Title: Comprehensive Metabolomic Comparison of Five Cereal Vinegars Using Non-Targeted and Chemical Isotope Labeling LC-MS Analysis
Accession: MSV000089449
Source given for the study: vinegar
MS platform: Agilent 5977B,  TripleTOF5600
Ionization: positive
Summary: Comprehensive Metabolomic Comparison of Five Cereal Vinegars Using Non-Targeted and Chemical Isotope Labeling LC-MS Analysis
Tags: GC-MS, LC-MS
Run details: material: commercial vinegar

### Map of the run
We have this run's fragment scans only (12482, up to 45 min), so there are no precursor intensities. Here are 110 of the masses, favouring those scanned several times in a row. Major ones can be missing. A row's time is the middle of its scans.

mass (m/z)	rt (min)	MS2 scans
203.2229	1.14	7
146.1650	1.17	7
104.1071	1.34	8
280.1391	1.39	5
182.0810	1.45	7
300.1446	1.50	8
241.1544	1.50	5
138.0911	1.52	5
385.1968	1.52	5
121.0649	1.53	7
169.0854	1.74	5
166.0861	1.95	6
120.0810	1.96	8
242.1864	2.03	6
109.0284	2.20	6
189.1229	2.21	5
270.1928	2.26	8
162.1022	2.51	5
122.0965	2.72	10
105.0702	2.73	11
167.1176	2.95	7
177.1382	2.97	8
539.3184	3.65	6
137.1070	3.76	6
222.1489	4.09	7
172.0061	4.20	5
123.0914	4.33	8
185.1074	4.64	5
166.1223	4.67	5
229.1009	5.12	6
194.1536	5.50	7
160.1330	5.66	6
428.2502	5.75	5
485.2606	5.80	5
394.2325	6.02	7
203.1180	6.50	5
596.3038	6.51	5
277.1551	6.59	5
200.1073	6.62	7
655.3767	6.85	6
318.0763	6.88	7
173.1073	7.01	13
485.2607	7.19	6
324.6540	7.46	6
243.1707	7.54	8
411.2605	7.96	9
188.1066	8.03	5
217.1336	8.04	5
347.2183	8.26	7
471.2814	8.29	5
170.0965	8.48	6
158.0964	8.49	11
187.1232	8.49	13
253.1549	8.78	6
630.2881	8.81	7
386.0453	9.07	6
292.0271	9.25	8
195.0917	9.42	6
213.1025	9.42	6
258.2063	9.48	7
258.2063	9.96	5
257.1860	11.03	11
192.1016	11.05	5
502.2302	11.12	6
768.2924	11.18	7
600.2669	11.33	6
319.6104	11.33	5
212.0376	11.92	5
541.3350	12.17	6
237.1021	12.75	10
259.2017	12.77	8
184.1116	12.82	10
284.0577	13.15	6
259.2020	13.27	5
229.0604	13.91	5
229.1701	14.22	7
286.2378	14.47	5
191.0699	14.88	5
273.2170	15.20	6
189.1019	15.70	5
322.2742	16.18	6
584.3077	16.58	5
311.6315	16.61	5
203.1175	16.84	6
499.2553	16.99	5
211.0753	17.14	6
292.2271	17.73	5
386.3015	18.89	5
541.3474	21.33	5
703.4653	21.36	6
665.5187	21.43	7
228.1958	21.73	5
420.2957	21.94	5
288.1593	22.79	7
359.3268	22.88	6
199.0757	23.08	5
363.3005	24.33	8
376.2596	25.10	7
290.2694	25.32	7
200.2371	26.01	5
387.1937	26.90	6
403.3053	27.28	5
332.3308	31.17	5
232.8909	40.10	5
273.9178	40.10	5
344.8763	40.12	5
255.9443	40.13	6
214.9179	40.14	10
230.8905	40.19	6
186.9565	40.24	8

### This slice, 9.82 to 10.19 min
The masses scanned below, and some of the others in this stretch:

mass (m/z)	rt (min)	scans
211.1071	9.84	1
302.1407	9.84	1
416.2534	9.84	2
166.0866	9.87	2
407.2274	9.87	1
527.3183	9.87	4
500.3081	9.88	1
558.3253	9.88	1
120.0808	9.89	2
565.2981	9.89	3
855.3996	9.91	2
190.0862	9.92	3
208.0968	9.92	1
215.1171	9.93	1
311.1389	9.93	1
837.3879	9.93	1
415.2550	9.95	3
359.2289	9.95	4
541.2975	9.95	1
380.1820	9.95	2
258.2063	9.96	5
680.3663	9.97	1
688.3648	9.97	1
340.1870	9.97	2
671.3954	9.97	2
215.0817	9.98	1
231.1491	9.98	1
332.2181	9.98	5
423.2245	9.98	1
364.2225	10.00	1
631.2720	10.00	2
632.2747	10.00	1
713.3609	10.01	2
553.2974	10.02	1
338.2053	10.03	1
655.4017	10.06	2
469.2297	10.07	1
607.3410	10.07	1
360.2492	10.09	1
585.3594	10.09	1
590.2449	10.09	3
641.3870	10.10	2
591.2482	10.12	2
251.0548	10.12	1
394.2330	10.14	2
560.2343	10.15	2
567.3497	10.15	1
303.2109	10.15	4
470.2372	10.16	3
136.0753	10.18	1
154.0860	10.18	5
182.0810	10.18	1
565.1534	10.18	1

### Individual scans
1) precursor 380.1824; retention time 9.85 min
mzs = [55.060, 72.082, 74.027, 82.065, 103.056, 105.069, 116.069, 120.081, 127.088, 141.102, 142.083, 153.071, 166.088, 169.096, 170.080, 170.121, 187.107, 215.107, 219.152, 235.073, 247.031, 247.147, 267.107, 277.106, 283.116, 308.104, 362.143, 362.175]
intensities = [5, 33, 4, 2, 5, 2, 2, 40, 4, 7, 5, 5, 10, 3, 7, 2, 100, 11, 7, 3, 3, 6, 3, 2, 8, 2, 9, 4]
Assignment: The ion is C18H26N3O6+. This scan alone may not settle the call.

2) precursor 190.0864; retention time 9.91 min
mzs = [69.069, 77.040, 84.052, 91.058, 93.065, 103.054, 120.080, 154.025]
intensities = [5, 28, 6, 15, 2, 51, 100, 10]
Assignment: The ion is C11H12NO2+.
Peaks:
  m/z 120.080 C8H10N+
  m/z 103.054 C8H7+
  m/z 77.040 C6H5+
  m/z 69.069 C5H9+
Structure candidates for C11H13NO3 [M+H-H2O]+, most likely first:
  N-acetylphenylalanine, CC(=O)NC(Cc1ccccc1)C(=O)O, p=0.26
  other, p=0.74

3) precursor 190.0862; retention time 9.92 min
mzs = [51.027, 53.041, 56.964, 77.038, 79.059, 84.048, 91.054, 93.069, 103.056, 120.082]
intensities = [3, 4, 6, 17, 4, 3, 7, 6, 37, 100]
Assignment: The ion is C11H12NO2+.
Peaks:
  m/z 120.082 C8H10N+
  m/z 91.054 C7H7+
  m/z 77.038 C6H5+
Structure candidates, most likely first:
  4-benzyl-2-methyl-4H-1,3-oxazol-5-one, CC1=NC(Cc2ccccc2)C(=O)O1 as [M+H]+, p=0.49
  N-acetylphenylalanine, CC(=O)NC(Cc1ccccc1)C(=O)O as [M+H-H2O]+, p=0.20
  other, p=0.31

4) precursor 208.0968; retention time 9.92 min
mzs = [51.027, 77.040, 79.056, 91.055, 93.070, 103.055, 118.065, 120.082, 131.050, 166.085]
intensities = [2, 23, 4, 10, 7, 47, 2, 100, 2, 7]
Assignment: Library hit: N-acetylphenylalanine; C11H13NO3; [M+H]+; CC(O)=NC(Cc1ccccc1)C(=O)O.
Peaks:
  m/z 120.082 C8H10N+ phenylalanine immonium
  m/z 118.065 C8H8N+
  m/z 103.055 C8H7+
  m/z 93.070 C7H9+ from *Cc1ccccc1
  m/z 91.055 C7H7+ benzyl/tropylium

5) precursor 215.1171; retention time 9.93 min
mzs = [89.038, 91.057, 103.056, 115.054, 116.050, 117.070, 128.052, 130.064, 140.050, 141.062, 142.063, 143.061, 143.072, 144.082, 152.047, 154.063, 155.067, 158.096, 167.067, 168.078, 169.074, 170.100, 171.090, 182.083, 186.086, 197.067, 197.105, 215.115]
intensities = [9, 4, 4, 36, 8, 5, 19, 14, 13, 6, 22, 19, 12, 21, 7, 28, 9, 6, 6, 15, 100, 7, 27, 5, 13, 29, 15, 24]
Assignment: Best ion formula, uncertain: C13H15N2O+. Much of the strong signal is not assigned to this ion.

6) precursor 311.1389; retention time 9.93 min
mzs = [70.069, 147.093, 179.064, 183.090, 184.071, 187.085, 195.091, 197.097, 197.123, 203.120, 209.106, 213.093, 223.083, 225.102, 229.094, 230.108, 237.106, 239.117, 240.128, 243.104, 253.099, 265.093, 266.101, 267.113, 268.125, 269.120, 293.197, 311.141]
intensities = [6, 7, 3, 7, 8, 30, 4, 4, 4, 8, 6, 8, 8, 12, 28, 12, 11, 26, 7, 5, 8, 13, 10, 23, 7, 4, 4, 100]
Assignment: Ion C18H19N2O3+, likely [M+H]+ of C18H18N2O3; structure open.

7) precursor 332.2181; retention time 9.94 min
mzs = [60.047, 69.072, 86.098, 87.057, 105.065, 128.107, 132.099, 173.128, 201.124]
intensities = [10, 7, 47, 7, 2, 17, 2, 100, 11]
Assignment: Best ion formula, uncertain: C15H30N3O5+. Another ion of the same compound would help confirm this.

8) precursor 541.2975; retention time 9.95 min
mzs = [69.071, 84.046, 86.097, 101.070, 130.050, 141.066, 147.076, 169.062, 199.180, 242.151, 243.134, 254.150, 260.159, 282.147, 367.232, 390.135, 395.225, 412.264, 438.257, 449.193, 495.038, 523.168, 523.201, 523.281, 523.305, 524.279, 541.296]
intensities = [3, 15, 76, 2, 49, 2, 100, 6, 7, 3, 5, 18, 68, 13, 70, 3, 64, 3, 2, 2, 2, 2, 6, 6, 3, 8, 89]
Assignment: The ion is C24H41N6O8+. Class: Polypeptides.
Peaks:
  m/z 541.296 C24H41N6O8+ precursor
  m/z 395.225 C14H31N6O7+
  m/z 254.150 C12H20N3O3+
  m/z 243.134 C11H19N2O4+
  m/z 169.062 C7H9N2O3+
  m/z 147.076 C5H11N2O3+
  m/z 130.050 C5H8NO3+
  m/z 86.097 C5H12N+

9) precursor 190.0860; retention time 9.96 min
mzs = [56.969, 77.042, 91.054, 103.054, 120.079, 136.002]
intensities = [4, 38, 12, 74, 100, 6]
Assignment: Elutes with scan 4, and together they fit one molecule, C11H13NO3, as [M+H]+ there and [M+H-H2O]+ here. So this ion is probably C11H12NO2+.

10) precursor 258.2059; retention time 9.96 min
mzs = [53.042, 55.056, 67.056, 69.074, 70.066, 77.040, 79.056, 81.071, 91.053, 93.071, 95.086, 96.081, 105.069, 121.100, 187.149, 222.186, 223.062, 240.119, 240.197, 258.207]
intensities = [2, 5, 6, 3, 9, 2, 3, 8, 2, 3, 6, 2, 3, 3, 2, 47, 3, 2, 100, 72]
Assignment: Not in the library, but it fragments like swainsonine (OC1CN2CCCC(O)C2C1O) offset by +84.0939 = +C6H12. Formula C14H27NO3, [M+H]+. The formula is firmer than the structure.
Peaks:
  m/z 258.207 C14H28NO3+ precursor
  m/z 240.197 C14H26NO2+
  m/z 222.186 C14H24NO+
  m/z 96.081 C6H10N+
  m/z 93.071 C7H9+
  m/z 81.071 C6H9+
  m/z 70.066 C4H8N+

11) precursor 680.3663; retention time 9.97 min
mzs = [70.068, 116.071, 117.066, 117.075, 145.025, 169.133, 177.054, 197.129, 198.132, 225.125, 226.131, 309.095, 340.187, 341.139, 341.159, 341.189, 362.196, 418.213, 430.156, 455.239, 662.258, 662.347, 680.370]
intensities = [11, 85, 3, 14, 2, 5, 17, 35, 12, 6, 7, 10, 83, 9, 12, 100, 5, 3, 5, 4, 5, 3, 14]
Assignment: Best ion formula, uncertain: C32H51N6O10+. What was isolated is the M+1 isotope of that ion.

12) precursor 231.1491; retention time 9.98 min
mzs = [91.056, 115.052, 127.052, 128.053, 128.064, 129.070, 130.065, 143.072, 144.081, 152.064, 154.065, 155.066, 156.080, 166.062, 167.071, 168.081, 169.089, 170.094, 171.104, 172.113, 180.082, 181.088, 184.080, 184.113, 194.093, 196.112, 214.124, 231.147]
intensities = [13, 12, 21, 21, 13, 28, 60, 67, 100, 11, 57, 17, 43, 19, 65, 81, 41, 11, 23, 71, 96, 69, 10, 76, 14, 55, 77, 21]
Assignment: Ion C14H19N2O+, likely [M+H]+ of C14H18N2O; structure open.
Peaks:
  m/z 214.124 C14H16NO+
  m/z 196.112 C14H14N+
  m/z 184.113 C13H14N+
  m/z 181.088 C13H11N+•
  m/z 172.113 C12H14N+
  m/z 171.104 C12H13N+•
  m/z 169.089 C12H11N+•
  m/z 168.081 C12H10N+
  m/z 156.080 C11H10N+
  m/z 154.065 C11H8N+
  m/z 144.081 C10H10N+
  m/z 130.065 C9H8N+
  m/z 129.070 C10H9+

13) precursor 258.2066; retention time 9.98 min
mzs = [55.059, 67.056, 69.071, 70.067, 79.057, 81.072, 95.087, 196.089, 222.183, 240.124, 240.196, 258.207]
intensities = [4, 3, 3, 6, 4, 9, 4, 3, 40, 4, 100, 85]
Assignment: Ion C14H28NO3+, likely [M+H]+ of C14H27NO3; structure open. This scan alone may not settle the call.
Peaks:
  m/z 258.207 C14H28NO3+ precursor
  m/z 240.196 C14H26NO2+
  m/z 95.087 C7H11+

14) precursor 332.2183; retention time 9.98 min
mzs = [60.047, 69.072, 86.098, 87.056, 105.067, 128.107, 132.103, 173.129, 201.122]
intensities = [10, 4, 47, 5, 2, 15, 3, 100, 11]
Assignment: Ion C15H30N3O5+, likely [M+H]+ of C15H29N3O5; structure open.
Peaks:
  m/z 173.129 C8H17N2O2+
  m/z 128.107 C7H14NO+
  m/z 87.056 C3H7N2O+
Structure candidates for C15H29N3O5 [M+H]+, most likely first:
  Ser-Ile-Ile, CCC(C)C(NC(=O)C(NC(=O)C(N)CO)C(C)CC)C(=O)O, p=0.16
  Ser-Ile-Leu, CCC(C)C(NC(=O)C(N)CO)C(=O)NC(CC(C)C)C(=O)O, p=0.10
  Ser-Leu-Leu, CC(C)CC(NC(=O)C(CC(C)C)NC(=O)C(N)CO)C(=O)O, p=0.04
  Ser-Leu-Ile, CCC(C)C(NC(=O)C(CC(C)C)NC(=O)C(N)CO)C(=O)O, p=0.04
  other, p=0.66

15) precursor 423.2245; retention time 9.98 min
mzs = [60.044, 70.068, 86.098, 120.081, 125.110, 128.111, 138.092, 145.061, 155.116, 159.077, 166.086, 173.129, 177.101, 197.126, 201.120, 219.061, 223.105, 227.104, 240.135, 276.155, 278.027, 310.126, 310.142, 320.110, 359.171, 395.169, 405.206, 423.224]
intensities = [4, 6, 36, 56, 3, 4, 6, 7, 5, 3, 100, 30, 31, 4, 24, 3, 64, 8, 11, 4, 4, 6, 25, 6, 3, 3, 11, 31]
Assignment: The ion is C20H31N4O6+. Class: Polypeptides.
Peaks:
  m/z 423.224 C20H31N4O6+ precursor
  m/z 276.155 C11H22N3O5+
  m/z 240.135 C11H18N3O3+
  m/z 227.104 C10H15N2O4+
  m/z 223.105 C6H15N4O5+
  m/z 173.129 C8H17N2O2+
  m/z 166.086 C9H12NO2+
  m/z 145.061 C5H9N2O3+
  m/z 138.092 C8H12NO+
  m/z 120.081 C8H10N+
  m/z 60.044 C2H6NO+

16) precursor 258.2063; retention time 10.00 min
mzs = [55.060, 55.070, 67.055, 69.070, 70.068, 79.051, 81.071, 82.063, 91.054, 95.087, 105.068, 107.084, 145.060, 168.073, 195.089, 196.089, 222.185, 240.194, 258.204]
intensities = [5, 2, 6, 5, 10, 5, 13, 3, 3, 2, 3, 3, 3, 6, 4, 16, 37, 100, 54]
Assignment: Fragments with one fitting formula: 81.071 C6H9+, 69.070 C5H9+, 67.055 C5H7+. Formula: undetermined. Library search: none.

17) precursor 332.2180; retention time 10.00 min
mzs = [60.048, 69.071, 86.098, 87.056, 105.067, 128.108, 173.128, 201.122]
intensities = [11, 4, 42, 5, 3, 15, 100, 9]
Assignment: Ion C15H30N3O5+, likely [M+H]+ of C15H29N3O5; structure open.
Peaks:
  m/z 173.128 C8H17N2O2+
  m/z 128.108 C7H14NO+
  m/z 87.056 C3H7N2O+
Structure candidates for C15H29N3O5 [M+H]+, most likely first:
  Ser-Ile-Ile, CCC(C)C(NC(=O)C(NC(=O)C(N)CO)C(C)CC)C(=O)O, p=0.16
  Ser-Ile-Leu, CCC(C)C(NC(=O)C(N)CO)C(=O)NC(CC(C)C)C(=O)O, p=0.10
  Ser-Leu-Leu, CC(C)CC(NC(=O)C(CC(C)C)NC(=O)C(N)CO)C(=O)O, p=0.04
  Ser-Leu-Ile, CCC(C)C(NC(=O)C(CC(C)C)NC(=O)C(N)CO)C(=O)O, p=0.04
  other, p=0.66

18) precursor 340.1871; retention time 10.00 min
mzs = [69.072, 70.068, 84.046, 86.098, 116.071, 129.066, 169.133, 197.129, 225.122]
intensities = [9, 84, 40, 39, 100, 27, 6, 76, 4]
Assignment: Best ion formula, uncertain: C16H26N3O5+. Another ion of the same compound would help confirm this.
Peaks:
  m/z 197.129 C10H17N2O2+
  m/z 169.133 C9H17N2O+
  m/z 129.066 C5H9N2O2+
  m/z 116.071 C5H10NO2+

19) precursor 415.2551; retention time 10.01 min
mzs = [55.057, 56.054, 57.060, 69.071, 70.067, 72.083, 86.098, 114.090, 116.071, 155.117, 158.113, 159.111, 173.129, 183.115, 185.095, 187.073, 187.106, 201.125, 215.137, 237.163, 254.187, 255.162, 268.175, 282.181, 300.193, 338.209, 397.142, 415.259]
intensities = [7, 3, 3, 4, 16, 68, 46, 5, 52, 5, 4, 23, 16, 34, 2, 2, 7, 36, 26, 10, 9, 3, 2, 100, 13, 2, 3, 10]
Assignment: Ion C19H35N4O6+, likely [M+H]+ of C19H34N4O6; structure open.
Peaks:
  m/z 415.259 C19H35N4O6+ precursor
  m/z 300.193 C14H26N3O4+
  m/z 282.181 C14H24N3O3+
  m/z 254.187 C13H24N3O2+
  m/z 201.125 C9H17N2O3+
  m/z 173.129 C8H17N2O2+
  m/z 116.071 C5H10NO2+
  m/z 86.098 C5H12N+
Structure candidates for C19H34N4O6 [M+H]+, most likely first:
  CCC(C)C(N)C(=O)NC(CO)C(=O)NC(C(=O)N1CCCC1C(=O)O)C(C)C (in silico), p=0.16
  other, p=0.84

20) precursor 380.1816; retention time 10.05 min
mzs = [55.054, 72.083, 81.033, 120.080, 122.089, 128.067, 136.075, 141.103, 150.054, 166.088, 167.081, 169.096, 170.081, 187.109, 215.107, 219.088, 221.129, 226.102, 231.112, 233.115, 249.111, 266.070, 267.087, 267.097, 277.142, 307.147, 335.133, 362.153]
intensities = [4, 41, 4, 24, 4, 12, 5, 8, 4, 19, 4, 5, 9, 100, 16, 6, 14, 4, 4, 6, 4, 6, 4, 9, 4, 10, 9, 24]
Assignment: Tentatively Asp-Val-Phe, CC(C)C(NC(=O)C(N)CC(=O)O)C(=O)NC(Cc1ccccc1)C(=O)O or a related isomer (C18H25N3O6, [M+H]+).

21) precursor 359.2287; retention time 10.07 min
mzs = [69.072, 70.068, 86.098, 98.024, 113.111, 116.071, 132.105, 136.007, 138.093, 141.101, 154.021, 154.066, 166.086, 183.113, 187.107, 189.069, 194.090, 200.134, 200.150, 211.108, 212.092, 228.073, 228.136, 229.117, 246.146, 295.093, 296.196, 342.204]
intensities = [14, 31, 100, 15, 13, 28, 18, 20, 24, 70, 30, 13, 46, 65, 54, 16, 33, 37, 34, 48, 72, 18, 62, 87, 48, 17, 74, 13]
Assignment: Ion C16H31N4O5+, likely [M+H]+ of C16H30N4O5; structure open.
Peaks:
  m/z 342.204 C16H28N3O5+
  m/z 296.196 C15H26N3O3+
  m/z 246.146 C10H20N3O4+
  m/z 212.092 C10H14NO4+
  m/z 211.108 C10H15N2O3+
  m/z 187.107 C8H15N2O3+
  m/z 183.113 C9H15N2O2+
  m/z 166.086 C9H12NO2+
  m/z 154.066 C11H8N+
  m/z 138.093 C8H12NO+
  m/z 116.071 C5H10NO2+
  m/z 98.024 C4H4NO2+
  m/z 86.098 C5H12N+
Structure candidates for C16H30N4O5 [M+H]+, most likely first:
  Leu-Asn-Ile, CCC(C)C(NC(=O)C(CC(N)=O)NC(=O)C(N)CC(C)C)C(=O)O, p=0.08
  Ile-Asn-Leu, CCC(C)C(N)C(=O)NC(CC(N)=O)C(=O)NC(CC(C)C)C(=O)O, p=0.06
  Ile-Asn-Ile, CCC(C)C(N)C(=O)NC(CC(N)=O)C(=O)NC(C(=O)O)C(C)CC, p=0.05
  other, p=0.81

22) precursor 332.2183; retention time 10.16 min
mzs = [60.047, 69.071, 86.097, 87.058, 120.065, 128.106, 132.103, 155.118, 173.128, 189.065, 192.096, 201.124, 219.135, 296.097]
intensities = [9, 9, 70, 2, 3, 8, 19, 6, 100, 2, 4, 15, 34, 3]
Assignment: Ion C15H30N3O5+, likely [M+H]+ of C15H29N3O5; structure open.
Peaks:
  m/z 219.135 C9H19N2O4+
  m/z 201.124 C9H17N2O3+
  m/z 173.128 C8H17N2O2+
  m/z 155.118 C8H15N2O+
  m/z 132.103 C6H14NO2+
  m/z 128.106 C7H14NO+
  m/z 86.097 C5H12N+
Structure candidates for C15H29N3O5 [M+H]+, most likely first:
  Ile-Ser-Ile, CCC(C)C(N)C(=O)NC(CO)C(=O)NC(C(=O)O)C(C)CC, p=0.11
  Leu-Ser-Leu, CC(C)CC(N)C(=O)NC(CO)C(=O)NC(CC(C)C)C(=O)O, p=0.06
  Ile-Ser-Leu, CCC(C)C(N)C(=O)NC(CO)C(=O)NC(CC(C)C)C(=O)O, p=0.04
  Leu-Ser-Ile, CCC(C)C(NC(=O)C(CO)NC(=O)C(N)CC(C)C)C(=O)O, p=0.04
  other, p=0.75

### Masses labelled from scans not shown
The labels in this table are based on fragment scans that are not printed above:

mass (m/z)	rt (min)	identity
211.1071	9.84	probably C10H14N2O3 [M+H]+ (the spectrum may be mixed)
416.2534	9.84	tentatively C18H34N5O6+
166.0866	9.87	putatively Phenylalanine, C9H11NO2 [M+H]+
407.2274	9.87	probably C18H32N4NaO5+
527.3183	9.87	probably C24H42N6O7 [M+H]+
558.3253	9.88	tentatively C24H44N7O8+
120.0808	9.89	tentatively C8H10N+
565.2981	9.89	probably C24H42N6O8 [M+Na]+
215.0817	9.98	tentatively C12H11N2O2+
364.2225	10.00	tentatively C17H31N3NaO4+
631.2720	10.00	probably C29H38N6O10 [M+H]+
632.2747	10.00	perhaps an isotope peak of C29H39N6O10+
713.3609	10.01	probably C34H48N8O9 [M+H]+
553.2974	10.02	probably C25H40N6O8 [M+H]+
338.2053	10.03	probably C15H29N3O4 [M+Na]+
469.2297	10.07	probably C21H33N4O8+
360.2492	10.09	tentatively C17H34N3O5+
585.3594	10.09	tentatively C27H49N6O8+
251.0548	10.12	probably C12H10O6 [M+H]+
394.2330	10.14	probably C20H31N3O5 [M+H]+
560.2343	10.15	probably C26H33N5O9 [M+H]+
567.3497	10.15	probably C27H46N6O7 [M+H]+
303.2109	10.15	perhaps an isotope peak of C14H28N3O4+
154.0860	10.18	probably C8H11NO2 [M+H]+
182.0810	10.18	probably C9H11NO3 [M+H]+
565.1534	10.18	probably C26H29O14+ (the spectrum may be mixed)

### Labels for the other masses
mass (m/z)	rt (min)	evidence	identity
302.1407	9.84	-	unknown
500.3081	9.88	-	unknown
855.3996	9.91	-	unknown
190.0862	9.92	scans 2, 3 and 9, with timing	probably [M+H-H2O]+ of the molecule that gives 208.0968 (putatively N-acetylphenylalanine)
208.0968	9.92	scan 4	putatively N-acetylphenylalanine, C11H13NO3 [M+H]+
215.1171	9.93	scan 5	tentatively C13H15N2O+ (the spectrum may be mixed)
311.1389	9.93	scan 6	probably C18H18N2O3 [M+H]+
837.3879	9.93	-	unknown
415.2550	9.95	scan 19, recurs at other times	probably C19H34N4O6 [M+H]+ (perhaps background, or a peak's tail)
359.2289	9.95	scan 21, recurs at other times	probably C16H30N4O5 [M+H]+ (perhaps background, or a peak's tail)
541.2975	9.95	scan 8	C24H41N6O8+
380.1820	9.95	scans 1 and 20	tentatively Asp-Val-Phe or an isomer, C18H25N3O6 [M+H]+
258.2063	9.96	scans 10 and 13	probably C14H27NO3 [M+H]+
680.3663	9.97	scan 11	perhaps an isotope peak of C32H51N6O10+
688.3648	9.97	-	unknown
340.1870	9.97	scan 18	tentatively C16H26N3O5+
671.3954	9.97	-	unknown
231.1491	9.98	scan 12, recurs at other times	probably C14H18N2O [M+H]+ (perhaps background, or a peak's tail)
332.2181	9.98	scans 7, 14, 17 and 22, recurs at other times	probably C15H29N3O5 [M+H]+ (perhaps background, or a peak's tail)
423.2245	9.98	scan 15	C20H31N4O6+
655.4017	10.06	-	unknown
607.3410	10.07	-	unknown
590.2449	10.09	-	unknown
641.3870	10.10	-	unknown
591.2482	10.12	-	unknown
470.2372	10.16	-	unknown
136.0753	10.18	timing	probably [M+H-H2O]+ of the molecule that gives 154.0860 (C8H11NO2)

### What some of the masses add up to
- At 9.92 min, 2 masses probably come from one molecule, putatively N-acetylphenylalanine (C11H13NO3): 208.0968 [M+H]+ and 190.0862 [M+H-H2O]+.
- At 10.18 min, 2 masses probably come from one molecule, C8H11NO2: 154.0860 [M+H]+ and 136.0753 [M+H-H2O]+.